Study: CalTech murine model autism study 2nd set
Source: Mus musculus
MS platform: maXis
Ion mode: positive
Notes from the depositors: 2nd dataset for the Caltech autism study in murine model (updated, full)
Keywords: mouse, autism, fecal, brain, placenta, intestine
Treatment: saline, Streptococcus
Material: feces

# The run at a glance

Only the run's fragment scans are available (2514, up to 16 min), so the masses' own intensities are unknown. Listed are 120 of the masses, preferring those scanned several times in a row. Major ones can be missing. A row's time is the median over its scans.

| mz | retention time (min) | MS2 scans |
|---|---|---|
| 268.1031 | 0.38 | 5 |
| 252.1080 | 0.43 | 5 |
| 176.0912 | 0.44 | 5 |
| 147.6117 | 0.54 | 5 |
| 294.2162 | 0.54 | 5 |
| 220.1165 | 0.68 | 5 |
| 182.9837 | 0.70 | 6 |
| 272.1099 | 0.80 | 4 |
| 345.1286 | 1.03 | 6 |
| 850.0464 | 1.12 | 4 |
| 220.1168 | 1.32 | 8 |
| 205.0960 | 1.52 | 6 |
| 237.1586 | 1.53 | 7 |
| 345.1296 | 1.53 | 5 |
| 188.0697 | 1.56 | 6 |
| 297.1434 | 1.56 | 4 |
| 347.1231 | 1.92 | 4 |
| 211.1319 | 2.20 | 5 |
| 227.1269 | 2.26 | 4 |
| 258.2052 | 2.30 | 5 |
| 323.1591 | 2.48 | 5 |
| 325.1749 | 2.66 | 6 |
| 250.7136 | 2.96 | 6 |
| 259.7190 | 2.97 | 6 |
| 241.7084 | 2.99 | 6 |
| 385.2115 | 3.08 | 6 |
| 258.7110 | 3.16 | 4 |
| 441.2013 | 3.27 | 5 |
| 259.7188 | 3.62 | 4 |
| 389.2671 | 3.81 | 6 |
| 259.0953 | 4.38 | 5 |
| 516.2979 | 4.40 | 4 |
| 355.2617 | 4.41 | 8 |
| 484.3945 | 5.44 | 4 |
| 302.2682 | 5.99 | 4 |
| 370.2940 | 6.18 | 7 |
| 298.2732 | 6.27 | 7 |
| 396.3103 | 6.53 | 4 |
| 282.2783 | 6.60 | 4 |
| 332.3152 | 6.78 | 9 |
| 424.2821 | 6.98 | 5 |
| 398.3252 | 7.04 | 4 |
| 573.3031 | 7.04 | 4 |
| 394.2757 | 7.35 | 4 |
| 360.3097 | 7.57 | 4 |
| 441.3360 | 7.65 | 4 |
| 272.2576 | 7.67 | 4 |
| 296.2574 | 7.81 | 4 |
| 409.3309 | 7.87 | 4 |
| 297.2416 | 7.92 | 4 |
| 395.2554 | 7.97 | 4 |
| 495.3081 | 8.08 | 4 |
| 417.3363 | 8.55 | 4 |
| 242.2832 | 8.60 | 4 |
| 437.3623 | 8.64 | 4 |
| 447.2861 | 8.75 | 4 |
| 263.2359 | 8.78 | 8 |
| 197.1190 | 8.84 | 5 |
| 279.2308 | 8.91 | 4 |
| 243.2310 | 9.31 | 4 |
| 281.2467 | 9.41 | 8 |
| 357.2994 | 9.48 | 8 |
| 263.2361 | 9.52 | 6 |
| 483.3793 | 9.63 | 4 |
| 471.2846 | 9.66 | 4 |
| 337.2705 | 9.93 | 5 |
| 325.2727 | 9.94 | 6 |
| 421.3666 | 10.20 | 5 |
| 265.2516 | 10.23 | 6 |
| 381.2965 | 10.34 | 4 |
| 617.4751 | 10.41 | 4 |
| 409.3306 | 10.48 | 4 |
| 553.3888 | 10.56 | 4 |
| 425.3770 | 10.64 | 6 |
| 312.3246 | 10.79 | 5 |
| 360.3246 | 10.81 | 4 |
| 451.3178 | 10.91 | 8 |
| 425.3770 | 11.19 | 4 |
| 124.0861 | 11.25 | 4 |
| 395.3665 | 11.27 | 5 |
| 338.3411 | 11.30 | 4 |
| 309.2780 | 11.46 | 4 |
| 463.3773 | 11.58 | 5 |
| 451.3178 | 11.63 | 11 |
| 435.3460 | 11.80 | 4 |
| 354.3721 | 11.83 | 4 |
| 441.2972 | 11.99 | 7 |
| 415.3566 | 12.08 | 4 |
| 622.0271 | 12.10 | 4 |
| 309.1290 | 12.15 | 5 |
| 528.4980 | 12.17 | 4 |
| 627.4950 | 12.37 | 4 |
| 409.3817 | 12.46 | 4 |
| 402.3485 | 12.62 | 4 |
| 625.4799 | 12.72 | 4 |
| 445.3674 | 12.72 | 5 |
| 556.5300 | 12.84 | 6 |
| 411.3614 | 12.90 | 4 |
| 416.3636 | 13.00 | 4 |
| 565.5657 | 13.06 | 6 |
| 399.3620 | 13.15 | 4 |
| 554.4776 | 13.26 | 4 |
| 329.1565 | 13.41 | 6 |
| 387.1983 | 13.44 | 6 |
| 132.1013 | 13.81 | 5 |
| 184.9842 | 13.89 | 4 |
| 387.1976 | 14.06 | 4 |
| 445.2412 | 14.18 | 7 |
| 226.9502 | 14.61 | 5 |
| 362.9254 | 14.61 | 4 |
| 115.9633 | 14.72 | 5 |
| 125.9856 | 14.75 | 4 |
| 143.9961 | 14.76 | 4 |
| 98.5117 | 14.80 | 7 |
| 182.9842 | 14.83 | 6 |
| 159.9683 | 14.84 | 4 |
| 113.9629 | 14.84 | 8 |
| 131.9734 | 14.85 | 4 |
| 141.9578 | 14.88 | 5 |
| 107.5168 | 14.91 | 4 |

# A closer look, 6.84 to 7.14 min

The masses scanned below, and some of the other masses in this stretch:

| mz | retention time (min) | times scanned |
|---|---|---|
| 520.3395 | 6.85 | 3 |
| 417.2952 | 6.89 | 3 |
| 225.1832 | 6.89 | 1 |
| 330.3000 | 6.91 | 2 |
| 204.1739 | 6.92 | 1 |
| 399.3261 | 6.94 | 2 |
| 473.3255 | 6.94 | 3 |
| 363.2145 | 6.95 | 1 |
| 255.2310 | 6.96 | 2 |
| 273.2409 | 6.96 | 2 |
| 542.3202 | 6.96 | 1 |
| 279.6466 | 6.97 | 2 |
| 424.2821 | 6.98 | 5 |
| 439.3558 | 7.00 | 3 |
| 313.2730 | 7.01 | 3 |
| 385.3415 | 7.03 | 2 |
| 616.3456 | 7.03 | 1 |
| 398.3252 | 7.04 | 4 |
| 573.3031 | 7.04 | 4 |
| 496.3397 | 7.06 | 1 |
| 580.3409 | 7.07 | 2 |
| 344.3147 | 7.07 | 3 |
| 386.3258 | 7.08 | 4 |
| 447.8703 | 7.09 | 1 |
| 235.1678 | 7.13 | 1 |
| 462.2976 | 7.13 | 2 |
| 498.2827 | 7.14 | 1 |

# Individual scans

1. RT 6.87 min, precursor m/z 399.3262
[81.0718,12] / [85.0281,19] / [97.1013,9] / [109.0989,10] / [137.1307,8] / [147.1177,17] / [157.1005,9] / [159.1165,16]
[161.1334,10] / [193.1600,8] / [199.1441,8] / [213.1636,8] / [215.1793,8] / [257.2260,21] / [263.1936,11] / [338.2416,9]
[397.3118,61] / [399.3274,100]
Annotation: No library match. Formula: undetermined. By mass alone: 159.1165 C12H15+, 157.1005 C12H13+, 97.1013 C7H13+, 85.0281 C4H5O2+.

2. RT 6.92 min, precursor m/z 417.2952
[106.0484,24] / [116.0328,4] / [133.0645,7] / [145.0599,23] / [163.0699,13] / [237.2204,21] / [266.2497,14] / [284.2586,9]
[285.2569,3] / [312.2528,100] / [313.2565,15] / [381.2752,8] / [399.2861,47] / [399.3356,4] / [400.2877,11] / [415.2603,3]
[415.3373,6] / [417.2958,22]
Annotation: C21H41N2O6+; most likely C21H40N2O6 as [M+H]+. No structure assigned. This scan alone may not settle the call.
Structure candidates for C21H40N2O6 [M+H]+, most likely first:
  CCCCCCCCCCCCCC(O)CC(=O)NCC(=O)NC(CO)C(=O)O (in silico), p=0.11
  CC(C)CCCCCCCCCCC(O)CC(=O)NCC(=O)NC(CO)C(=O)O (in silico), p=0.04
  none of these, p=0.85
Fragment ions:
  417.2958 C21H41N2O6+ precursor
  312.2528 C18H34NO3+
  237.2204 C16H29O+
  163.0699 C5H11N2O4+
  145.0599 C5H9N2O3+
  133.0645 C9H9O+
  116.0328 C4H6NO3+
  106.0484 C3H8NO3+

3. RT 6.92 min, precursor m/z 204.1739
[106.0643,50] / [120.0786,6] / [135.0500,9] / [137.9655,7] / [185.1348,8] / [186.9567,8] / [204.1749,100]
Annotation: Composition C14H22N+; not identified further.
Fragment ions:
  204.1749 C14H22N+ precursor
  106.0643 C7H8N+ (C7H14 lost)

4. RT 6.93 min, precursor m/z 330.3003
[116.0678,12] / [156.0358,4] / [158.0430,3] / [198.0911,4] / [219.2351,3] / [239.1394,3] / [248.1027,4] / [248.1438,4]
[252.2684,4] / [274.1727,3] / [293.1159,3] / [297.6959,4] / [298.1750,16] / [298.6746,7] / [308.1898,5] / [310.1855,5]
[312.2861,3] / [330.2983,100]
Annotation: Tentative composition C19H40NO3+. This scan alone may not settle the call.

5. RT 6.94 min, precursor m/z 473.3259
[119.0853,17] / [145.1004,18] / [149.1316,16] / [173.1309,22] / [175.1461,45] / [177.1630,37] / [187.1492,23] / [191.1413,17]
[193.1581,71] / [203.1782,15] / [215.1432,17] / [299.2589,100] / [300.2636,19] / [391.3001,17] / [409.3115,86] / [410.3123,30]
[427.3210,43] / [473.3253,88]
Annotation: Composition C29H45O5+; not identified further. This scan alone may not settle the call.

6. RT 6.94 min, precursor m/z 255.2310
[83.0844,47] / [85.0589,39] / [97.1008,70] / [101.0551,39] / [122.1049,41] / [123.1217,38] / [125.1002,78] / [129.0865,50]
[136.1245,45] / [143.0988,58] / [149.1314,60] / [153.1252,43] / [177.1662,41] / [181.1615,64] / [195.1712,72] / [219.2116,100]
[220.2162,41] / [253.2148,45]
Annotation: Composition C16H31O2+; not identified further.

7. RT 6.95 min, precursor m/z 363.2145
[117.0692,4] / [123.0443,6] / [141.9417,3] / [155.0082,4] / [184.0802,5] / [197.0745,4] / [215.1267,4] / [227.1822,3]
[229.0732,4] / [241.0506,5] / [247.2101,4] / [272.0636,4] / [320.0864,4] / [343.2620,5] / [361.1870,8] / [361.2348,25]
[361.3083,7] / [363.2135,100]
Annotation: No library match. Formula: undetermined. By mass alone: 117.0692 C9H9+.

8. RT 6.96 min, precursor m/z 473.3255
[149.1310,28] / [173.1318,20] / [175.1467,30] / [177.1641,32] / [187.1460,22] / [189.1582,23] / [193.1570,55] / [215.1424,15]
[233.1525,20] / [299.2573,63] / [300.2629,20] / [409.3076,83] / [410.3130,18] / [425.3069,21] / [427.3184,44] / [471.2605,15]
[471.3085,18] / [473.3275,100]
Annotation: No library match. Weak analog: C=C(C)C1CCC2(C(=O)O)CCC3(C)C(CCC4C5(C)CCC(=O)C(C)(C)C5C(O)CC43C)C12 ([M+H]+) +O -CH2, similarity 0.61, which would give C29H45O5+. Formula: undetermined. Precursor loses CH2O2 to 427.3184, CH2O2 + H2O to 409.3076. By mass alone: 173.1318 C13H17+, 149.1310 C11H17+.

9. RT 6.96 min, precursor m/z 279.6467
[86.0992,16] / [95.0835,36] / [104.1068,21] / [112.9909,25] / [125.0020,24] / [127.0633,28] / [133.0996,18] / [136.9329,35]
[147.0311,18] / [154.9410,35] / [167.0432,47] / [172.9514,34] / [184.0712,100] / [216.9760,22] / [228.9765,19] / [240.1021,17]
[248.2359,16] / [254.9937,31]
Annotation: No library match. Formula: undetermined.

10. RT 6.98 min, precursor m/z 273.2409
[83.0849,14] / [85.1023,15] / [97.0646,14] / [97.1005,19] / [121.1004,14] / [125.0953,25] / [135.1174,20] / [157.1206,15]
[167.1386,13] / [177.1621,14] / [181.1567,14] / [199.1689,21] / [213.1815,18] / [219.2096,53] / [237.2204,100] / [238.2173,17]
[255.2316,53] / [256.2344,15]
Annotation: C16H33O3+; most likely C16H32O3 as [M+H]+. No structure assigned. Likely class: Fatty Acyls.
Fragment ions:
  255.2316 C16H31O2+ (H2O lost)
  237.2204 C16H29O+ (2 H2O lost)
  219.2096 C16H27+ (3 H2O lost)
  199.1689 C12H23O2+ (C4H10O lost)
  177.1621 C13H21+
  157.1206 C9H17O2+
  125.0953 C8H13O+
  121.1004 C9H13+
  97.1005 C7H13+
  97.0646 C6H9O+
  83.0849 C6H11+

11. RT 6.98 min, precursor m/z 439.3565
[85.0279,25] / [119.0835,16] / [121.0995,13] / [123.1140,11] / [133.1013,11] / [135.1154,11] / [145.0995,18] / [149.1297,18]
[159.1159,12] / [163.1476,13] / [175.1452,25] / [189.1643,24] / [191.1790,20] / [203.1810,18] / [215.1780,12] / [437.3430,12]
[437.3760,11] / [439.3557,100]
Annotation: Composition C30H47O2+; not identified further.

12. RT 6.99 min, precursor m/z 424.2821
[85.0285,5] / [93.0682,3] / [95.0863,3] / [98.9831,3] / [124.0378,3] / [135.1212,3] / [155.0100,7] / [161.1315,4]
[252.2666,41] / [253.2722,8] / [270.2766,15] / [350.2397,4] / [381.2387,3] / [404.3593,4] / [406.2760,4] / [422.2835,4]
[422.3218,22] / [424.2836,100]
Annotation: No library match. Formula: undetermined. By mass alone: 161.1315 C12H17+, 85.0285 C4H5O2+.

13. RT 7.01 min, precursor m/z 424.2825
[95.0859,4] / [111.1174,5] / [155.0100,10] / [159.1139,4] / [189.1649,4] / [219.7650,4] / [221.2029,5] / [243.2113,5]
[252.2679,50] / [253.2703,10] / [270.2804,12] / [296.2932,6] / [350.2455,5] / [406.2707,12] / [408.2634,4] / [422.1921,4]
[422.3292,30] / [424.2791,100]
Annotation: Tentatively the lipid LPE O-15:1 (C20H42NO6P, [M+H]+). This scan alone may not settle the call.
Fragment ions:
  424.2791 C20H43NO6P+ precursor
  406.2707 C20H41NO5P+ (H2O lost)
  296.2932 C19H38NO+
  252.2679 C17H34N+
  155.0100 C3H8O5P+
  95.0859 C7H11+

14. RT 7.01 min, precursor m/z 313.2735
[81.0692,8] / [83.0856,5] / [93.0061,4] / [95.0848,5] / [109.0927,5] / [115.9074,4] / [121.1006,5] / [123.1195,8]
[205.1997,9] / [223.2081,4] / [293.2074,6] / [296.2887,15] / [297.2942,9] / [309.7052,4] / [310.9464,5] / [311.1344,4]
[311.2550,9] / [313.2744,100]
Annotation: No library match. Formula: undetermined. By mass alone: 95.0848 C7H11+, 83.0856 C6H11+, 81.0692 C6H9+.

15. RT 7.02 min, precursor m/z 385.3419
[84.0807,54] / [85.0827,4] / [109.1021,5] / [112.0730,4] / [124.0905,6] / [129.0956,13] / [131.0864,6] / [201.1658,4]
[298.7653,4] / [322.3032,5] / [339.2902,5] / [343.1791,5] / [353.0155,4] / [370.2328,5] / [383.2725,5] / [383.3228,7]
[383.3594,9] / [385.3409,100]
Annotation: Tentative composition C22H45N2O3+. Likely class: Carboxylic acids and derivatives. May be an in-source fragment.
Fragment ions:
  385.3409 C22H45N2O3+ precursor
  84.0807 C5H10N+

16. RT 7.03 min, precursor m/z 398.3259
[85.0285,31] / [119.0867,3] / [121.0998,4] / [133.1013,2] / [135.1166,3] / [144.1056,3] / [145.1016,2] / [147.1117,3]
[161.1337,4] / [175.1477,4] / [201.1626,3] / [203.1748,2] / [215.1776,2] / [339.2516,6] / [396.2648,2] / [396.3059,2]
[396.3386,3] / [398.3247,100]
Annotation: Composition C23H44NO4+; not identified further. Likely class: Fatty Acyls.
Fragment ions:
  398.3247 C23H44NO4+ precursor
  339.2516 C20H35O4+ (C3H9N lost)
  215.1776 C16H23+
  201.1626 C15H21+
  175.1477 C13H19+
  135.1166 C10H15+
  133.1013 C10H13+
  121.0998 C9H13+
  85.0285 C4H5O2+

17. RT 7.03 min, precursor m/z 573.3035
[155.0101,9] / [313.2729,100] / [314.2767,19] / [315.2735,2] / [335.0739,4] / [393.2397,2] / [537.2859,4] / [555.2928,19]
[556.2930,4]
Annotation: Likely the lipid LPI 16:0 (C25H49O12P, [M+H]+).
Fragment ions:
  313.2729 C19H37O3+
  155.0101 C3H8O5P+

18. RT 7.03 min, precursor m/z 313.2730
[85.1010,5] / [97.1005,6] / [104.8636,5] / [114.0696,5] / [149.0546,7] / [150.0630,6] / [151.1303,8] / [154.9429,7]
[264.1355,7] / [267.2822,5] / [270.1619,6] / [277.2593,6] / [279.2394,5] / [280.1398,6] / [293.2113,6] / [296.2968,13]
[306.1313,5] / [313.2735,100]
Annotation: Tentative composition C19H37O3+.

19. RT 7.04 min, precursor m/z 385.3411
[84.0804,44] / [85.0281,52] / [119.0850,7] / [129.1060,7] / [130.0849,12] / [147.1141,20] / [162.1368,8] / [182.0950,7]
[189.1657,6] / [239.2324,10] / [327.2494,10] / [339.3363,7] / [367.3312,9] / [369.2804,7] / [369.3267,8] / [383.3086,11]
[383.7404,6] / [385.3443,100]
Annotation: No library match. Formula: undetermined. By mass alone: 119.0850 C9H11+, 85.0281 C4H5O2+, 84.0804 C5H10N+.

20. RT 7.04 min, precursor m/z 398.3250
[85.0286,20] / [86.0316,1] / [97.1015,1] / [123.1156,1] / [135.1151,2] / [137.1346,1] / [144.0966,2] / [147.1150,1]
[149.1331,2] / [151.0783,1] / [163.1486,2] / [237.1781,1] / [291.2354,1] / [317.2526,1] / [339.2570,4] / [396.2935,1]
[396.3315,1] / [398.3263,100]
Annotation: Composition C23H44NO4+; not identified further. Likely class: Fatty Acyls.
Fragment ions:
  398.3263 C23H44NO4+ precursor
  123.1156 C9H15+
  97.1015 C7H13+
  85.0286 C4H5O2+

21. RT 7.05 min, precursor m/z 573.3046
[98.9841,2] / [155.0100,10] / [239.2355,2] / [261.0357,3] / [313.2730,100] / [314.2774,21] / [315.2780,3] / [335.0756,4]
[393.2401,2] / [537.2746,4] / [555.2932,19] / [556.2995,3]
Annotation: Likely the lipid LPI 16:0 (C25H49O12P, [M+H]+).
Fragment ions:
  313.2730 C19H37O3+
  155.0100 C3H8O5P+

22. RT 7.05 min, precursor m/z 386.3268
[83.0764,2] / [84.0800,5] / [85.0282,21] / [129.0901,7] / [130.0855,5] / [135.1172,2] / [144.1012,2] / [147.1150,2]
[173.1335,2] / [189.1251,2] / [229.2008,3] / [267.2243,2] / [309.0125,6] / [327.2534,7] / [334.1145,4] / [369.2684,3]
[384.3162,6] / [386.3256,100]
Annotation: [M+H]+ of CAR 15:0, C22H43NO4 (rule-based lipid annotation).
Fragment ions:
  386.3256 C22H44NO4+ precursor
  144.1012 C7H14NO2+
  130.0855 C6H12NO2+
  129.0901 C7H13O2+
  85.0282 C4H5O2+
  84.0800 C5H10N+

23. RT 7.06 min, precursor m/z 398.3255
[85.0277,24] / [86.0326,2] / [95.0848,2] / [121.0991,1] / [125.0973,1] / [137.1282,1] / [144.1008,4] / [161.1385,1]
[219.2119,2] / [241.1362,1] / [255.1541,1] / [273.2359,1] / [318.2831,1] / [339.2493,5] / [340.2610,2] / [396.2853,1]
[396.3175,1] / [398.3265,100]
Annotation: acylcarnitine; CAR 16:1; C23H43NO4; [M+H]+.
Fragment ions:
  398.3265 C23H44NO4+ precursor
  144.1008 C7H14NO2+
  95.0848 C7H11+
  85.0277 C4H5O2+

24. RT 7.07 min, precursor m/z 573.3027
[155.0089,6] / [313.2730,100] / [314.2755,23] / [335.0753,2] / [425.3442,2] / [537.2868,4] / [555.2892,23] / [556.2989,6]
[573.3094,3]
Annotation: Likely the lipid LPI 16:0 (C25H49O12P, [M+H]+).
Fragment ions:
  555.2892 C25H48O11P+ (H2O lost)
  313.2730 C19H37O3+
  155.0089 C3H8O5P+

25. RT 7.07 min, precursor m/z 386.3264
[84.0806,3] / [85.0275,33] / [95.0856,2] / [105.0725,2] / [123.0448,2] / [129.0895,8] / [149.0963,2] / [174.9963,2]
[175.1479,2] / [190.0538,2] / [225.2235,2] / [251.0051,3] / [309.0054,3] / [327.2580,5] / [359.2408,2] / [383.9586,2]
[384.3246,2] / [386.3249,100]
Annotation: Tentative composition C22H44NO4+. Likely class: Fatty Acyls.
Fragment ions:
  386.3249 C22H44NO4+ precursor
  175.1479 C13H19+
  149.0963 C10H13O+
  129.0895 C7H13O2+
  95.0856 C7H11+
  85.0275 C4H5O2+
  84.0806 C5H10N+

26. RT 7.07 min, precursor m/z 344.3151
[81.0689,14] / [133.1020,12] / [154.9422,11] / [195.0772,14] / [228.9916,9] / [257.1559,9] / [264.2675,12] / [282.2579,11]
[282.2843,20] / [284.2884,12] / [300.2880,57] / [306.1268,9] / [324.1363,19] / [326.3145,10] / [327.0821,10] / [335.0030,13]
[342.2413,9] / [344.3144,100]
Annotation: Composition C20H42NO3+; not identified further.

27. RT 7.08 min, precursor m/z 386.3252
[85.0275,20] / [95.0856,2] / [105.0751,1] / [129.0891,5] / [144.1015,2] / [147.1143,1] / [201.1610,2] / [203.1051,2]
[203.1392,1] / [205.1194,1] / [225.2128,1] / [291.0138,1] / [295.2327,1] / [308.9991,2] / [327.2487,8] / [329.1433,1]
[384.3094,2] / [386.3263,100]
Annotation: Composition C22H44NO4+; not identified further. Likely class: Fatty Acyls.
Fragment ions:
  386.3263 C22H44NO4+ precursor
  144.1015 C7H14NO2+
  95.0856 C7H11+
  85.0275 C4H5O2+

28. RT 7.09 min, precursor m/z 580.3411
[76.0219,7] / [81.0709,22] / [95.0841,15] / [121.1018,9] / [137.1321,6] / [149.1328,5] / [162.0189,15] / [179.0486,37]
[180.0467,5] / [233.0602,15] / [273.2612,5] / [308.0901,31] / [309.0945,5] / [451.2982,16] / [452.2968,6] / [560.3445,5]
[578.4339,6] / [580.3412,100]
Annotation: Tentatively CC(C)=CCCC(C)=CCCC(C)=CCCC(C)=CCSCC(NC(=O)CCC(N)C(=O)O)C(=O)NCC(=O)O or a related isomer (C30H49N3O6S, [M+H]+). Likely class: Carboxylic acids and derivatives.
Fragment ions:
  580.3412 C30H50N3O6S+ precursor
  451.2982 C25H43N2O3S+
  233.0602 C11H11N3OS+•
  180.0467 C9H10NOS+
  179.0486 C13H7O+
  137.1321 C10H17+
  95.0841 C7H11+
  76.0219 C2H6NS+

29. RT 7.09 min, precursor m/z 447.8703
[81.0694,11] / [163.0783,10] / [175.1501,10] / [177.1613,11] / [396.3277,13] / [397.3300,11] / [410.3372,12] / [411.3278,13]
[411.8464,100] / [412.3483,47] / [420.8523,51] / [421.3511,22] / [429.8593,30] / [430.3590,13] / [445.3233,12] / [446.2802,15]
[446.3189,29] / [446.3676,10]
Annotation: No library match. Formula: undetermined. Precursor loses H2O to 429.8593. By mass alone: 81.0694 C6H9+.

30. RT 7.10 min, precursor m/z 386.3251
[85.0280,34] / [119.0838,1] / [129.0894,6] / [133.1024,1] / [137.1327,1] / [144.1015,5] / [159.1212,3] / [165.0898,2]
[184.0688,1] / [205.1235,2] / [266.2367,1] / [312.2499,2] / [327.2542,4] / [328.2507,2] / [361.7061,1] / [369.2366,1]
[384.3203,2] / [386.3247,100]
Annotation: Tentative composition C22H44NO4+. Likely class: Fatty Acyls.
Fragment ions:
  386.3247 C22H44NO4+ precursor
  165.0898 C10H13O2+
  144.1015 C7H14NO2+
  137.1327 C10H17+
  129.0894 C7H13O2+
  85.0280 C4H5O2+

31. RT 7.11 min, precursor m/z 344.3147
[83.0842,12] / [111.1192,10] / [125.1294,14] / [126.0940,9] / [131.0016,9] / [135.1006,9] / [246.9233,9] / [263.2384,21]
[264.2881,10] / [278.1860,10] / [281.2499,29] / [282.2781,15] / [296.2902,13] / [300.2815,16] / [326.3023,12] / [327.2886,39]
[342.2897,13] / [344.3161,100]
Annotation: Composition C20H42NO3+; not identified further.

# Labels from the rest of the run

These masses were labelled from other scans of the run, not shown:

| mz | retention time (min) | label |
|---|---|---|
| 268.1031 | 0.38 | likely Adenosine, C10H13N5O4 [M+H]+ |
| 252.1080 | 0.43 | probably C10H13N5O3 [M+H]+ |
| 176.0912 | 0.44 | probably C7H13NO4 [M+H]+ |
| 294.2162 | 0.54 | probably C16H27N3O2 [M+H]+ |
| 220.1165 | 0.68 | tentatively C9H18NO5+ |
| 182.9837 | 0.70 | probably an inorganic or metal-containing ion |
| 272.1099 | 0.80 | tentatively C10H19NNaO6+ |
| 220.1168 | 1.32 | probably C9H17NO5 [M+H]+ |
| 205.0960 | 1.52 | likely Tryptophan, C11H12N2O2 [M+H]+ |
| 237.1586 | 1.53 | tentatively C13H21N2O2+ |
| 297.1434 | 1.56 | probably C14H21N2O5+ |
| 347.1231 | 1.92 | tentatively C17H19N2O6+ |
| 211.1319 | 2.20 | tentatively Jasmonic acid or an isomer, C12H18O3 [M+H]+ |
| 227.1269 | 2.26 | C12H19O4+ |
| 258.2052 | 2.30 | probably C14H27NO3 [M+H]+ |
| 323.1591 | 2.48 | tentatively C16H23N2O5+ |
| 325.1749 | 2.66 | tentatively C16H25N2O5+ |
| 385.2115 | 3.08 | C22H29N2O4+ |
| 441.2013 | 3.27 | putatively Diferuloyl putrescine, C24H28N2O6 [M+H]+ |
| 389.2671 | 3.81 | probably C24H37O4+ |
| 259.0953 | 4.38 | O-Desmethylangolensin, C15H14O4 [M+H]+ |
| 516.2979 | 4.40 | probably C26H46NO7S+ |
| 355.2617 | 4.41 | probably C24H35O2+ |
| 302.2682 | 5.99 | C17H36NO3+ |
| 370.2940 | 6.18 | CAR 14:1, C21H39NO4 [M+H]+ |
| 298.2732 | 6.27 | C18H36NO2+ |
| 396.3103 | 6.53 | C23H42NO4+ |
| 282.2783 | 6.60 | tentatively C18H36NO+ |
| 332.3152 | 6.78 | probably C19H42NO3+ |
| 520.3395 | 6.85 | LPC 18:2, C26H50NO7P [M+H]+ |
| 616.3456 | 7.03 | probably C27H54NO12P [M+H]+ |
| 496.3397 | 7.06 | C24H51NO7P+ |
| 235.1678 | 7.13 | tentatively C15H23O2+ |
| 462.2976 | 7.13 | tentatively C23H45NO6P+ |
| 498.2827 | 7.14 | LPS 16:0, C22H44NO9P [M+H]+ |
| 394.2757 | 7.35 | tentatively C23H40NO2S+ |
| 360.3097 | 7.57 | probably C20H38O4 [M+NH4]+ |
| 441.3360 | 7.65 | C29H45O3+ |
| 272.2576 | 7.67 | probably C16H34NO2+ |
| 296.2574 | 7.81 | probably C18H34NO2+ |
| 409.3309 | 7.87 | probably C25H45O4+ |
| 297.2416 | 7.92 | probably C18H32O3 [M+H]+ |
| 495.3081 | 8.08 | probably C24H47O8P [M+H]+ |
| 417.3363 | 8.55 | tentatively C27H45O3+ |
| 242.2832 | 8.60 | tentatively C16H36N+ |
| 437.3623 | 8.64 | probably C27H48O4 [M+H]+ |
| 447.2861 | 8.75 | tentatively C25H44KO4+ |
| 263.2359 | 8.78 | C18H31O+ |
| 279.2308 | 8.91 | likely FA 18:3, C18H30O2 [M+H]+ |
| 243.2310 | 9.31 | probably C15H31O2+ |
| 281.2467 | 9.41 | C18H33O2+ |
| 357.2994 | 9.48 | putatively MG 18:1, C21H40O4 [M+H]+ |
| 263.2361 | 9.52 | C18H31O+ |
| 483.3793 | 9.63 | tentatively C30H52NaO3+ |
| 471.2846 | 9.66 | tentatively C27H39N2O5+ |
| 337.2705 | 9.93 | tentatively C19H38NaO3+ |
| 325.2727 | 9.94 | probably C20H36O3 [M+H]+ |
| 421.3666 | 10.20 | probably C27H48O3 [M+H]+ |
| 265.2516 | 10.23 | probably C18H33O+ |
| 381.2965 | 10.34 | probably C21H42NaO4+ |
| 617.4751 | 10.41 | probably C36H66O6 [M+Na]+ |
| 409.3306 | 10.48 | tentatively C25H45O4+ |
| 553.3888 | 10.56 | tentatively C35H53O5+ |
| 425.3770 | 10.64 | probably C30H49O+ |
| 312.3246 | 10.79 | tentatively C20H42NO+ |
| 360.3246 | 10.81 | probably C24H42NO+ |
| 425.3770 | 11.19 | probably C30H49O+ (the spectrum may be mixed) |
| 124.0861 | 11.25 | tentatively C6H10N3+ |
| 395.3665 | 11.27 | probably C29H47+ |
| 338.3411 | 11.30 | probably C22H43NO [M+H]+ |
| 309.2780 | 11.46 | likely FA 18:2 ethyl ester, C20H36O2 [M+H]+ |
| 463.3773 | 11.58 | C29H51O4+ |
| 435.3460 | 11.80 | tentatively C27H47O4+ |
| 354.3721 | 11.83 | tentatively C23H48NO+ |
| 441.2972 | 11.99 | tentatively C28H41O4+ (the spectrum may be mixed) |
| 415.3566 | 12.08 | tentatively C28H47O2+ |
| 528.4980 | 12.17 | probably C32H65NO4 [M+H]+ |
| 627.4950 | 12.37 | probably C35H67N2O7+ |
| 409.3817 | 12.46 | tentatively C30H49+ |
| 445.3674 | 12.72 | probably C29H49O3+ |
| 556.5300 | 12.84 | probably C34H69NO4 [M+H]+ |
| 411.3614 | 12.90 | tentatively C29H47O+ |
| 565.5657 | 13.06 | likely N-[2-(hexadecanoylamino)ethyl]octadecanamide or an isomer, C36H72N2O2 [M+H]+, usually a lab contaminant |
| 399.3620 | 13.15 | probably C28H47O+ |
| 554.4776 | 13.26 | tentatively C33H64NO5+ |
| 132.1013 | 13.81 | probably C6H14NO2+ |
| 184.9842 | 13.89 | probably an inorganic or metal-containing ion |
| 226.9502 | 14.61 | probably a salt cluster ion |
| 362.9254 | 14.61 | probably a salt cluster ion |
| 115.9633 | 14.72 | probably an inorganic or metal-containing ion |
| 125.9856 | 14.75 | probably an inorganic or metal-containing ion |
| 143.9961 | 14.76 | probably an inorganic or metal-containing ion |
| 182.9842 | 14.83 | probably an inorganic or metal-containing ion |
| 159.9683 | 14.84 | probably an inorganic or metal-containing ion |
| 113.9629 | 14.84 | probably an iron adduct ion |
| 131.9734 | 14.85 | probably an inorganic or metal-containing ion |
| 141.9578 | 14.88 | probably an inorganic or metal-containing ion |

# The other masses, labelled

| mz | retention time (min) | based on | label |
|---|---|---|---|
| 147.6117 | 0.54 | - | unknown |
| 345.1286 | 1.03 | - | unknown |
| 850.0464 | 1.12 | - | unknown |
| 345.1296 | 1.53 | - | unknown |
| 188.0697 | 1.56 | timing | probably [M+H-NH3]+ of the molecule that gives 205.0960 (likely Tryptophan) |
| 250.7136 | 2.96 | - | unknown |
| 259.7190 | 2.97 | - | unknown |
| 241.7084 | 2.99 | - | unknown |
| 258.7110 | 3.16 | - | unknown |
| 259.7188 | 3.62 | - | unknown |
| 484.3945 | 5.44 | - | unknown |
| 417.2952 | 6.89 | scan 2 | probably C21H40N2O6 [M+H]+ |
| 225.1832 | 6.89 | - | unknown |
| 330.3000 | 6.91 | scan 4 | tentatively C19H40NO3+ |
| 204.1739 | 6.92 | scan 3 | C14H22N+ |
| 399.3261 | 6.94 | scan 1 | unknown |
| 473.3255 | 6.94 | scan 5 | probably C29H45O5+ |
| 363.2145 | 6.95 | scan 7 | unknown |
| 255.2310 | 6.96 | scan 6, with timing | probably [M+H-H2O]+ of the molecule that gives 273.2409 (C16H32O3) |
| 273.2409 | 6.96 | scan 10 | probably C16H32O3 [M+H]+ |
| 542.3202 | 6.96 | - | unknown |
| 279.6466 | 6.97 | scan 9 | unknown |
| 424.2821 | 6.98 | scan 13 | tentatively LPE O-15:1, C20H42NO6P [M+H]+ |
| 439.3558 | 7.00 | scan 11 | probably C30H47O2+ |
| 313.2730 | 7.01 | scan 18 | tentatively C19H37O3+ |
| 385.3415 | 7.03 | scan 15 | tentatively C22H45N2O3+ |
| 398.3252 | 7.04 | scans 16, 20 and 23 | CAR 16:1, C23H43NO4 [M+H]+ |
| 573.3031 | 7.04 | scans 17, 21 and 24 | likely LPI 16:0, C25H49O12P [M+H]+ |
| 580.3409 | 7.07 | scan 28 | tentatively CC(C)=CCCC(C)=CCCC(C)=CCCC(C)=CCSCC(NC(=O)CCC(N)C(=O)O)C(=O)NCC(=O)O or an isomer, C30H49N3O6S [M+H]+ |
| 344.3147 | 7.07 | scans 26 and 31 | probably C20H42NO3+ |
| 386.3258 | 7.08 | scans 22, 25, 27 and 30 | CAR 15:0, C22H43NO4 [M+H]+ |
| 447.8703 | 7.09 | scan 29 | unknown |
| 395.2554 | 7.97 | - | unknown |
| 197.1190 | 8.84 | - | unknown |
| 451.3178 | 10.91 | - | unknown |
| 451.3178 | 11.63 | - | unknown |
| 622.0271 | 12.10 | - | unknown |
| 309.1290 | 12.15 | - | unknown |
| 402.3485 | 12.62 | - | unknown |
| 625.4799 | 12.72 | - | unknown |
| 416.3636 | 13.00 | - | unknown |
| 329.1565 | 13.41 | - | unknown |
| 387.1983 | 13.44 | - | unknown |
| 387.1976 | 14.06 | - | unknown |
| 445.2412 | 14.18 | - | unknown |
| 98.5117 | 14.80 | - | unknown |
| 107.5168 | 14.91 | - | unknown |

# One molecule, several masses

- At 1.52 min, 2 masses probably come from one molecule, likely Tryptophan (C11H12N2O2): 205.0960 [M+H]+ and 188.0697 [M+H-NH3]+.
- At 6.96 min, 2 masses probably come from one molecule, C16H32O3: 273.2409 [M+H]+ and 255.2310 [M+H-H2O]+.